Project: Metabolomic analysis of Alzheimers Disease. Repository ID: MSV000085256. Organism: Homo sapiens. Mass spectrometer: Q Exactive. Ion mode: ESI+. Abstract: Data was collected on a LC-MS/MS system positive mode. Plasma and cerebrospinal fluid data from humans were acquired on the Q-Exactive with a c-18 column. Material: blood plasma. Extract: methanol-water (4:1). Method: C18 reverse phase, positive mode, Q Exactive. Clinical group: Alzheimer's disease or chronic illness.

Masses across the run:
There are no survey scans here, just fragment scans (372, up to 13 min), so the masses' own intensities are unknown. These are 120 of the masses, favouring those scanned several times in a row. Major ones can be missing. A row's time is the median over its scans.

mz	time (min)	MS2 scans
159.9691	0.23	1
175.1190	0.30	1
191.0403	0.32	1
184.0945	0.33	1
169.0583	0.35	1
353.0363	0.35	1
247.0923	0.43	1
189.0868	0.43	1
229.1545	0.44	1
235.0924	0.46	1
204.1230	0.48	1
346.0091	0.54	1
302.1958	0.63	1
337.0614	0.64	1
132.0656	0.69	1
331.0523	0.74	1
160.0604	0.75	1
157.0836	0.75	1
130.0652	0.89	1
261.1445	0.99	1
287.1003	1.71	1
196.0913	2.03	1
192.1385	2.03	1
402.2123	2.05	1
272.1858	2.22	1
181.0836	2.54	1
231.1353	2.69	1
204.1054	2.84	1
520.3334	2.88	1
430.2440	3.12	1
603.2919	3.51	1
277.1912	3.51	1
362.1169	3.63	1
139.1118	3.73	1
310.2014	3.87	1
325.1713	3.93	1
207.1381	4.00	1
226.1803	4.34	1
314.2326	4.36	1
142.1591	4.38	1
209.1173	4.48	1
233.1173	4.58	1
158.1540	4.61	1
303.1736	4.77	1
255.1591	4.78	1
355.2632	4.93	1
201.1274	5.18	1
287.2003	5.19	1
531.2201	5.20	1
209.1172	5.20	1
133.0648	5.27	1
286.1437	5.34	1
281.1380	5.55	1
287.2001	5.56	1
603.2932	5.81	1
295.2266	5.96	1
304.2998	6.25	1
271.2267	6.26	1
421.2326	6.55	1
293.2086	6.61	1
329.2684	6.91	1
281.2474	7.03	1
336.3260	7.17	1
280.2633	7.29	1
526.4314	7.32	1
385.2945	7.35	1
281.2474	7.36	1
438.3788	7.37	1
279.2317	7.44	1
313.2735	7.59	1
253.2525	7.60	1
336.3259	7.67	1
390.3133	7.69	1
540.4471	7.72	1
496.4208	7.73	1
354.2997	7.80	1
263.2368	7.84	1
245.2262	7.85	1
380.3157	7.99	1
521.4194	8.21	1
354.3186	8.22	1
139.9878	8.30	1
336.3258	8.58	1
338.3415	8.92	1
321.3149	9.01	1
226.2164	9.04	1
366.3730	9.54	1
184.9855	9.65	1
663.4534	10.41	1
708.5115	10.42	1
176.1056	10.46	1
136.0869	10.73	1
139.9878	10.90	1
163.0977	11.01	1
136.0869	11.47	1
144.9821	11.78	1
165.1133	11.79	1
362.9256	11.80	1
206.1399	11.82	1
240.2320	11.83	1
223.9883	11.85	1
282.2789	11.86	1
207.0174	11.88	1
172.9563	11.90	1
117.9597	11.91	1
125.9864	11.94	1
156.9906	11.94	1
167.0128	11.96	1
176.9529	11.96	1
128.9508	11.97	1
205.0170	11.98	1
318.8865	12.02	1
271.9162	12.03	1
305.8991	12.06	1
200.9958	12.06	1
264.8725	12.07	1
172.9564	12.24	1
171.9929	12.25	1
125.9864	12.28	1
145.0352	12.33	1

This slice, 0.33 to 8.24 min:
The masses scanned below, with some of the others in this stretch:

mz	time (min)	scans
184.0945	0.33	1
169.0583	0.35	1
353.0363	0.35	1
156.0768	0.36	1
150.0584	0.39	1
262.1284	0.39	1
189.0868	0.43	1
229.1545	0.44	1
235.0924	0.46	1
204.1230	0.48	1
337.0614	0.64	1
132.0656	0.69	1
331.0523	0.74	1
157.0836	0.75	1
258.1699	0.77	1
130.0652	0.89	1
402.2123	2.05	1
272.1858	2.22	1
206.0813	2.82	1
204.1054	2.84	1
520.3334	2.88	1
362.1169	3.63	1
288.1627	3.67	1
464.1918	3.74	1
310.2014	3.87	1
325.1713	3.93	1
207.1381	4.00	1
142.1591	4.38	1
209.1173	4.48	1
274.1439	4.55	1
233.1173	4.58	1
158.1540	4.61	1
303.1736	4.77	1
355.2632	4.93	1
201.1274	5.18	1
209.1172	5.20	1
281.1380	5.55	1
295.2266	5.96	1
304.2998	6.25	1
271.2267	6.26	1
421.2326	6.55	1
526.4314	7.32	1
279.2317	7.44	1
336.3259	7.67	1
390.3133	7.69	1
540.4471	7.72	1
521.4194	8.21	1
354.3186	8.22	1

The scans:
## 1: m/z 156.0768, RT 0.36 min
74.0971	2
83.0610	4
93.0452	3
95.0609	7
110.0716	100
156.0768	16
[M+H]+ of histidine (C6H9N3O2); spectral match. NC(Cc1cnc[nH]1)C(=O)O. Class: Carboxylic acids and derivatives.
Peaks: 156.0768 precursor | 110.0716 C5H8N3+ histidine immonium | 95.0609 C5H7N2+ (CH3NO2 lost) | 93.0452 C5H5N2+ (CH5NO2 lost) | 83.0610 C4H7N2+ (C2H3NO2 lost)

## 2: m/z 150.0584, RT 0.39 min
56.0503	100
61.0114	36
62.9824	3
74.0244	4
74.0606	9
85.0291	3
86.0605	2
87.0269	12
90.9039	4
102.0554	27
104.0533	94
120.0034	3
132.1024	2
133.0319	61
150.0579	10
[M+H]+ of Methionine (C5H11NO2S); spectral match. CSCCC(N)C(=O)O. Class: Carboxylic acids and derivatives.
Peaks: 150.0579 precursor | 133.0319 C5H9O2S+ (NH3 lost) | 104.0533 C4H10NS+ (CH2O2 lost) | 102.0554 C4H8NO2+ (CH4S lost) | 87.0269 C4H7S+ (CH5NO2 lost) | 85.0291 C4H5O2+ | 74.0606 C3H8NO+ (C2H4OS lost) | 74.0244 C2H4NO2+ (C3H8S lost) | 61.0114 C2H5S+ (C3H7NO2 lost) | 56.0503 C3H6N+ (C2H6O2S lost)

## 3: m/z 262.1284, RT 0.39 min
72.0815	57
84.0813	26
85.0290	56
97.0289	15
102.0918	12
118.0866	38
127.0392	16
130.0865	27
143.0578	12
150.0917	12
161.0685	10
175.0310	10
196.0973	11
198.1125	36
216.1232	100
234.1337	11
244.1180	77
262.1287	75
Lipid: CAR 4:1;O2 (C11H19NO6, [M+H]+). Only the carbons, unsaturation and extra oxygens of the chain are known.
Peaks: 262.1287 precursor | 244.1180 C11H18NO5+ (H2O lost) | 234.1337 C10H20NO5+ (CO lost) | 216.1232 C10H18NO4+ (CH2O2 lost) | 198.1125 C10H16NO3+ (CH2O2 + H2O lost) | 196.0973 C10H14NO3+ | 150.0917 C9H12NO+ | 130.0865 C6H12NO2+ | 127.0392 C6H7O3+ | 118.0866 C5H12NO2+ | 102.0918 C5H12NO+ | 97.0289 C5H5O2+ | 85.0290 C4H5O2+ | 84.0813 C5H10N+ | 72.0815 C4H10N+

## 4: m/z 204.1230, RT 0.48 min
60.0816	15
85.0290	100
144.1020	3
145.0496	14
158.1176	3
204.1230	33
Ion formula C9H18NO4+; adduct and structure open. Confidence 1.00. Class: Carboxylic acids and derivatives.
Peaks: 204.1230 precursor | 145.0496 C6H9O4+ (C3H9N lost) | 85.0290 C4H5O2+ | 60.0816 C3H10N+

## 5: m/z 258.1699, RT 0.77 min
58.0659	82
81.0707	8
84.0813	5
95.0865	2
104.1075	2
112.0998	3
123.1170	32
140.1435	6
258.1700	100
Ion C13H24NO4+, likely [M+H]+ of C13H23NO4; structure open. Confidence 0.99.
Peaks: 258.1700 precursor | 140.1435 C9H18N+ | 123.1170 C9H15+ | 84.0813 C5H10N+ | 81.0707 C6H9+ | 58.0659 C3H8N+
Structure candidates for C13H23NO4 [M+H]+, most likely first: 4-oxo-4-(2,2,6,6-tetramethylpiperidin-4-yl)oxybutanoic acid, CC1(C)CC(OC(=O)CCC(=O)O)CC(C)(C)N1 0.39 | COC(=O)CC(=O)OC1CC(C)(C)NC(C)(C)C1 0.07 | none of these 0.54

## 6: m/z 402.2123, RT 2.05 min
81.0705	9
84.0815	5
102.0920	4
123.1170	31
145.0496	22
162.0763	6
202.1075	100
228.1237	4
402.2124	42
Ion formula C19H32NO8+; adduct and structure open. Confidence 0.98. Class: Carboxylic acids and derivatives.
Peaks: 402.2124 precursor | 202.1075 C9H16NO4+ | 162.0763 C6H12NO4+ | 145.0496 C6H9O4+ | 123.1170 C9H15+ | 102.0920 C5H12NO+ | 84.0815 C5H10N+ | 81.0705 C6H9+

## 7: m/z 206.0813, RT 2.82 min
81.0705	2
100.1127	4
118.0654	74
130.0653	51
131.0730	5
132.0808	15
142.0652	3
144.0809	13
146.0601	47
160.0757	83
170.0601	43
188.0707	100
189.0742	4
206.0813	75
C11H11NO3, seen as [M+H]+. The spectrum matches Indolelactic acid, OC(=O)C(O)Cc1c[nH]c2ccccc12 (MSI level 2). Class: Organoheterocyclic compounds > Indoles and derivatives.
Peaks: 206.0813 precursor | 188.0707 C11H10NO2+ (H2O lost) | 170.0601 C11H8NO+ (2 H2O lost) | 160.0757 C10H10NO+ (CH2O2 lost) | 146.0601 C9H8NO+ (C2H4O2 lost) | 144.0809 C10H10N+ (CH2O3 lost) | 142.0652 C10H8N+ (CH2O2 + H2O lost) | 132.0808 C9H10N+ (C2H2O3 lost) | 130.0653 C9H8N+ indolylmethyl (quinolinium) | 118.0654 C8H8N+ (C3H4O3 lost)

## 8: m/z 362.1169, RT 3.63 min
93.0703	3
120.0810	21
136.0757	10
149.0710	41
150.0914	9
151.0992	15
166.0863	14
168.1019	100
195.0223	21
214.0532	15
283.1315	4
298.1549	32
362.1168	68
Omeprazole sulfone, COc1ccc2nc(S(=O)(=O)Cc3ncc(C)c(OC)c3C)[nH]c2c1; C17H19N3O4S, [M+H]+. No standard was run. Confidence 0.94. Class: Benzimidazoles.
Peaks: 362.1168 precursor | 195.0223 C8H7N2O2S+ | 168.1019 C9H14NO2+ | 166.0863 C9H12NO2+ | 151.0992 C9H13NO+• | 150.0914 C9H12NO+ | 149.0710 C8H9N2O+ | 136.0757 C8H10NO+ | 120.0810 C8H10N+
Structure candidates for C17H19N3O4S [M+H]+, most likely first: Omeprazole sulfone, COc1ccc2nc(S(=O)(=O)Cc3ncc(C)c(OC)c3C)[nH]c2c1 0.94 | none of these 0.06

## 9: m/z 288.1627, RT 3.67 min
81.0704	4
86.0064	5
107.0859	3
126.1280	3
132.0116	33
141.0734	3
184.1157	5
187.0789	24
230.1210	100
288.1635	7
Ion C14H26NO3S+, likely [M+H]+ of C14H25NO3S; structure open. Confidence 0.97. Class: Carboxylic acids and derivatives.
Peaks: 288.1635 precursor | 230.1210 C11H20NO2S+ (C3H6O lost) | 187.0789 C9H15O2S+ | 184.1157 C10H18NS+ | 132.0116 C4H6NO2S+ | 86.0064 C3H4NS+

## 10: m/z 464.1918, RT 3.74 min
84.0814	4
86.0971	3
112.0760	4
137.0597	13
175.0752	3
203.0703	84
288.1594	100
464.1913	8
Ion C23H30NO9+, likely [M+H]+ of C23H29NO9; structure open. Confidence 0.99. Class: Organooxygen compounds.
Peaks: 464.1913 precursor | 288.1594 C17H22NO3+ | 203.0703 C12H11O3+ | 137.0597 C8H9O2+ | 112.0760 C6H10NO+
Structure candidates for C23H29NO9 [M+H]+, most likely first: COc1cc(C=CC=CC(=O)N2CCCCC2)ccc1OC1OC(C(=O)O)C(O)C(O)C1O (in silico) 0.21 | COc1ccc(C=CC=CC(=O)N2CCCCC2)cc1OC1OC(C(=O)O)C(O)C(O)C1O (in silico) 0.03 | none of these 0.76

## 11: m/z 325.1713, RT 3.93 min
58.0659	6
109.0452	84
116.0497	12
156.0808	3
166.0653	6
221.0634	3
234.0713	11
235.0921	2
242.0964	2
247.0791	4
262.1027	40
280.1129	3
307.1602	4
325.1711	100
Neutral formula C20H21FN2O ([M+H]+); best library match Citalopram, SMILES CN(C)CCCC1(c2ccc(F)cc2)OCc2cc(C#N)ccc21. Class: Benzenoids / Benzene and substituted derivatives.
Peaks: 325.1711 precursor | 262.1027 C18H13FN+ | 235.0921 C17H12F+ (C3H10N2O lost) | 166.0653 C12H8N+ | 156.0808 C11H10N+ | 116.0497 C8H6N+ | 109.0452 C7H6F+ fluorobenzyl | 58.0659 C3H8N+ dimethyliminium

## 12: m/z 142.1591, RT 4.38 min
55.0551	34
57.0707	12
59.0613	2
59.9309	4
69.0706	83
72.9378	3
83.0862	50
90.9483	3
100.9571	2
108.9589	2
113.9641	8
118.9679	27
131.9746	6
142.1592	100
Ion formula C9H20N+; adduct and structure open. Confidence 1.00.
Peaks: 142.1592 precursor | 83.0862 C6H11+ (C3H9N lost) | 69.0706 C5H9+ (C4H11N lost) | 57.0707 C4H9+ (C5H11N lost) | 55.0551 C4H7+ (C5H13N lost)

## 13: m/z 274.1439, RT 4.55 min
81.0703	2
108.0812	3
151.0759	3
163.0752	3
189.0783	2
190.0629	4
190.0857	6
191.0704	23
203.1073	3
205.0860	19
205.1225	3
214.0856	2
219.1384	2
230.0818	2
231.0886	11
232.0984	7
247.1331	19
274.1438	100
Ion formula C16H20NO3+; adduct and structure open. Confidence 0.99.
Peaks: 274.1438 precursor | 247.1331 C15H19O3+ (HCN lost) | 232.0984 C13H14NO3+ (C3H6 lost) | 230.0818 C13H12NO3+ (C3H8 lost) | 219.1384 C14H19O2+ (C2HNO lost) | 205.1225 C13H17O2+ (C3H3NO lost) | 205.0860 C12H13O3+ (C4H7N lost) | 203.1073 C13H15O2+ (C3H5NO lost) | 191.0704 C11H11O3+ (C5H9N lost) | 190.0629 C11H10O3+• | 163.0752 C10H11O2+ | 151.0759 C9H11O2+ | 108.0812 C7H10N+ | 81.0703 C6H9+
Structure candidates, most likely first: 4-cyano-4-(3,4-dimethoxyphenyl)-5-methylhexanoic acid, COc1ccc(C(C#N)(CCC(=O)O)C(C)C)cc1OC as [M+H-H2O]+ 0.25 | COc1cc2c(cc1OC)C(C#N)(C(C)C)OC(C)=C2 as [M+H]+ 0.07 | none of these 0.68

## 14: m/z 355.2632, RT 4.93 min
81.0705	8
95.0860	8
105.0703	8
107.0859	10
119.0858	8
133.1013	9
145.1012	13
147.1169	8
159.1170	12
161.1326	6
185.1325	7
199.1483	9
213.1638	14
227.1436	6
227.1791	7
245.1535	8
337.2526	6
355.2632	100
Ion formula C24H35O2+; adduct and structure open. Confidence 1.00. Class: Steroids and steroid derivatives.
Peaks: 355.2632 precursor | 245.1535 C16H21O2+ | 227.1791 C17H23+ | 227.1436 C16H19O+ | 213.1638 C16H21+ | 199.1483 C15H19+ | 185.1325 C14H17+ | 161.1326 C12H17+ | 159.1170 C12H15+ | 147.1169 C11H15+ | 145.1012 C11H13+ | 133.1013 C10H13+ | 119.0858 C9H11+ | 107.0859 C8H11+ | 105.0703 C8H9+ | 95.0860 C7H11+ | 81.0705 C6H9+

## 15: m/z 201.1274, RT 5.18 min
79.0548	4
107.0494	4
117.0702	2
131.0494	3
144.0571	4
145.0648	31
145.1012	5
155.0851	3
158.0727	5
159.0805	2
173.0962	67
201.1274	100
Ion formula C14H17O+; adduct and structure open. Confidence 1.00.
Peaks: 201.1274 precursor | 173.0962 C12H13O+ (C2H4 lost) | 155.0851 C12H11+ (C2H6O lost) | 145.1012 C11H13+ (C3H4O lost) | 145.0648 C10H9O+ (C4H8 lost) | 131.0494 C9H7O+ (C5H10 lost) | 107.0494 C7H7O+ (C7H10 lost) | 79.0548 C6H7+
Structure candidates for C14H18O2 [M+H-H2O]+, most likely first: 3-(4-ethoxyphenyl)cyclohex-2-en-1-ol, CCOc1ccc(C2=CC(O)CCC2)cc1 0.10 | cyclopenten-1-yl-(4-ethoxyphenyl)methanol, CCOc1ccc(C(O)C2=CCCC2)cc1 0.05 | 6-(4-ethoxyphenyl)bicyclo[3.1.0]hexan-6-ol, CCOc1ccc(C2(O)C3CCCC32)cc1 0.03 | 1-(4-ethoxyphenyl)cyclohex-2-en-1-ol, CCOc1ccc(C2(O)C=CCCC2)cc1 0.03 | none of these 0.79

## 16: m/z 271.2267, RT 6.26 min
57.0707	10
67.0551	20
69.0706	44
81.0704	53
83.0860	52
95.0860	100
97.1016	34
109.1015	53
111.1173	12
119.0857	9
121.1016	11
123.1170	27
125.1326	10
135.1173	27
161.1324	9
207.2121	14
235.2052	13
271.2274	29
Ion C16H31O3+, likely [M+H]+ of C16H30O3; structure open. Confidence 0.82.
Peaks: 271.2274 precursor | 207.2121 C15H27+ (CH2O2 + H2O lost) | 135.1173 C10H15+ | 125.1326 C9H17+ | 123.1170 C9H15+ | 121.1016 C9H13+ | 119.0857 C9H11+ | 111.1173 C8H15+ | 109.1015 C8H13+ | 97.1016 C7H13+ | 95.0860 C7H11+ | 83.0860 C6H11+ | 81.0704 C6H9+ | 69.0706 C5H9+ | 67.0551 C5H7+ | 57.0707 C4H9+

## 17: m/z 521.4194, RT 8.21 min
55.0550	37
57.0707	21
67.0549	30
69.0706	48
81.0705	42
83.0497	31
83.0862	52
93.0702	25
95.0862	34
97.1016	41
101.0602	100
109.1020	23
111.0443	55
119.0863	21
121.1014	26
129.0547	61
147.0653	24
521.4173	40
Ion C32H57O5+, likely [M+H]+ of C32H56O5; structure open. Confidence 0.70.
Peaks: 521.4173 precursor | 147.0653 C6H11O4+ | 129.0547 C6H9O3+ | 121.1014 C9H13+ | 119.0863 C9H11+ | 111.0443 C6H7O2+ | 109.1020 C8H13+ | 101.0602 C5H9O2+ | 97.1016 C7H13+ | 95.0862 C7H11+ | 93.0702 C7H9+ | 83.0862 C6H11+ | 83.0497 C5H7O+ | 81.0705 C6H9+ | 69.0706 C5H9+ | 67.0549 C5H7+ | 57.0707 C4H9+ | 55.0550 C4H7+

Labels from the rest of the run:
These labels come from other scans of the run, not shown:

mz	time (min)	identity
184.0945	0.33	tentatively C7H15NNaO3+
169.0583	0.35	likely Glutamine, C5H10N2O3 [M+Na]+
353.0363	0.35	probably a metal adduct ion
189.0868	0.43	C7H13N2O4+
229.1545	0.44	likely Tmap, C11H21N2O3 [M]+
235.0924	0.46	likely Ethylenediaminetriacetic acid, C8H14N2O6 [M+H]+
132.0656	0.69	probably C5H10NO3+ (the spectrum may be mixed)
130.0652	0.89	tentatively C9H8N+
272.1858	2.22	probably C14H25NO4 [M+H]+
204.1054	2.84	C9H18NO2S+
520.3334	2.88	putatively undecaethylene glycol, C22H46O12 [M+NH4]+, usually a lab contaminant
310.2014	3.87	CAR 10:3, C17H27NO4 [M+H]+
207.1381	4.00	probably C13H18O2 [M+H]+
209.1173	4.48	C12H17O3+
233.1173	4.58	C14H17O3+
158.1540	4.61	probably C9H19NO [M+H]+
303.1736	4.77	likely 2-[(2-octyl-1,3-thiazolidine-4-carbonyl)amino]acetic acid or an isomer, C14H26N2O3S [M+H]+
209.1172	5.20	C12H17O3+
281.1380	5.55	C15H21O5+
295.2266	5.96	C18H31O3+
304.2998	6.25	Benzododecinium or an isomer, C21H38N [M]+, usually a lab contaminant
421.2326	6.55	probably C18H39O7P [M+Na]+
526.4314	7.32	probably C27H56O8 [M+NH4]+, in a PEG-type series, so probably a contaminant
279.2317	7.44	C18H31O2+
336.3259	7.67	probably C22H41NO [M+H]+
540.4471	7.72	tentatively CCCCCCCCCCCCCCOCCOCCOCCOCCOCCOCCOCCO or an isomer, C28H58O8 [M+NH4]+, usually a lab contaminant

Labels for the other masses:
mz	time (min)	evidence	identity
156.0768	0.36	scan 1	putatively histidine, C6H9N3O2 [M+H]+
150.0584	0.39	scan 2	putatively Methionine, C5H11NO2S [M+H]+
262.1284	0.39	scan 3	CAR 4:1;O2, C11H19NO6 [M+H]+
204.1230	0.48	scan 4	C9H18NO4+
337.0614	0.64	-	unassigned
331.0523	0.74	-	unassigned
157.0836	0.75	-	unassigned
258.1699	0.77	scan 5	probably C13H23NO4 [M+H]+
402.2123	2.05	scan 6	C19H32NO8+
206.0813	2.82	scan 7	putatively Indolelactic acid, C11H11NO3 [M+H]+
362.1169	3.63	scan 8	Omeprazole sulfone, C17H19N3O4S [M+H]+
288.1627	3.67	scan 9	probably C14H25NO3S [M+H]+
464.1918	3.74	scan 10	probably C23H29NO9 [M+H]+
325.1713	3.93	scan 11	putatively Citalopram, C20H21FN2O [M+H]+
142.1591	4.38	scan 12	C9H20N+
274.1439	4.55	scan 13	C16H20NO3+
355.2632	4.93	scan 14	C24H35O2+
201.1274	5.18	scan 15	C14H17O+
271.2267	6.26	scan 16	probably C16H30O3 [M+H]+
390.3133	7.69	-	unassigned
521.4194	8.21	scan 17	probably C32H56O5 [M+H]+
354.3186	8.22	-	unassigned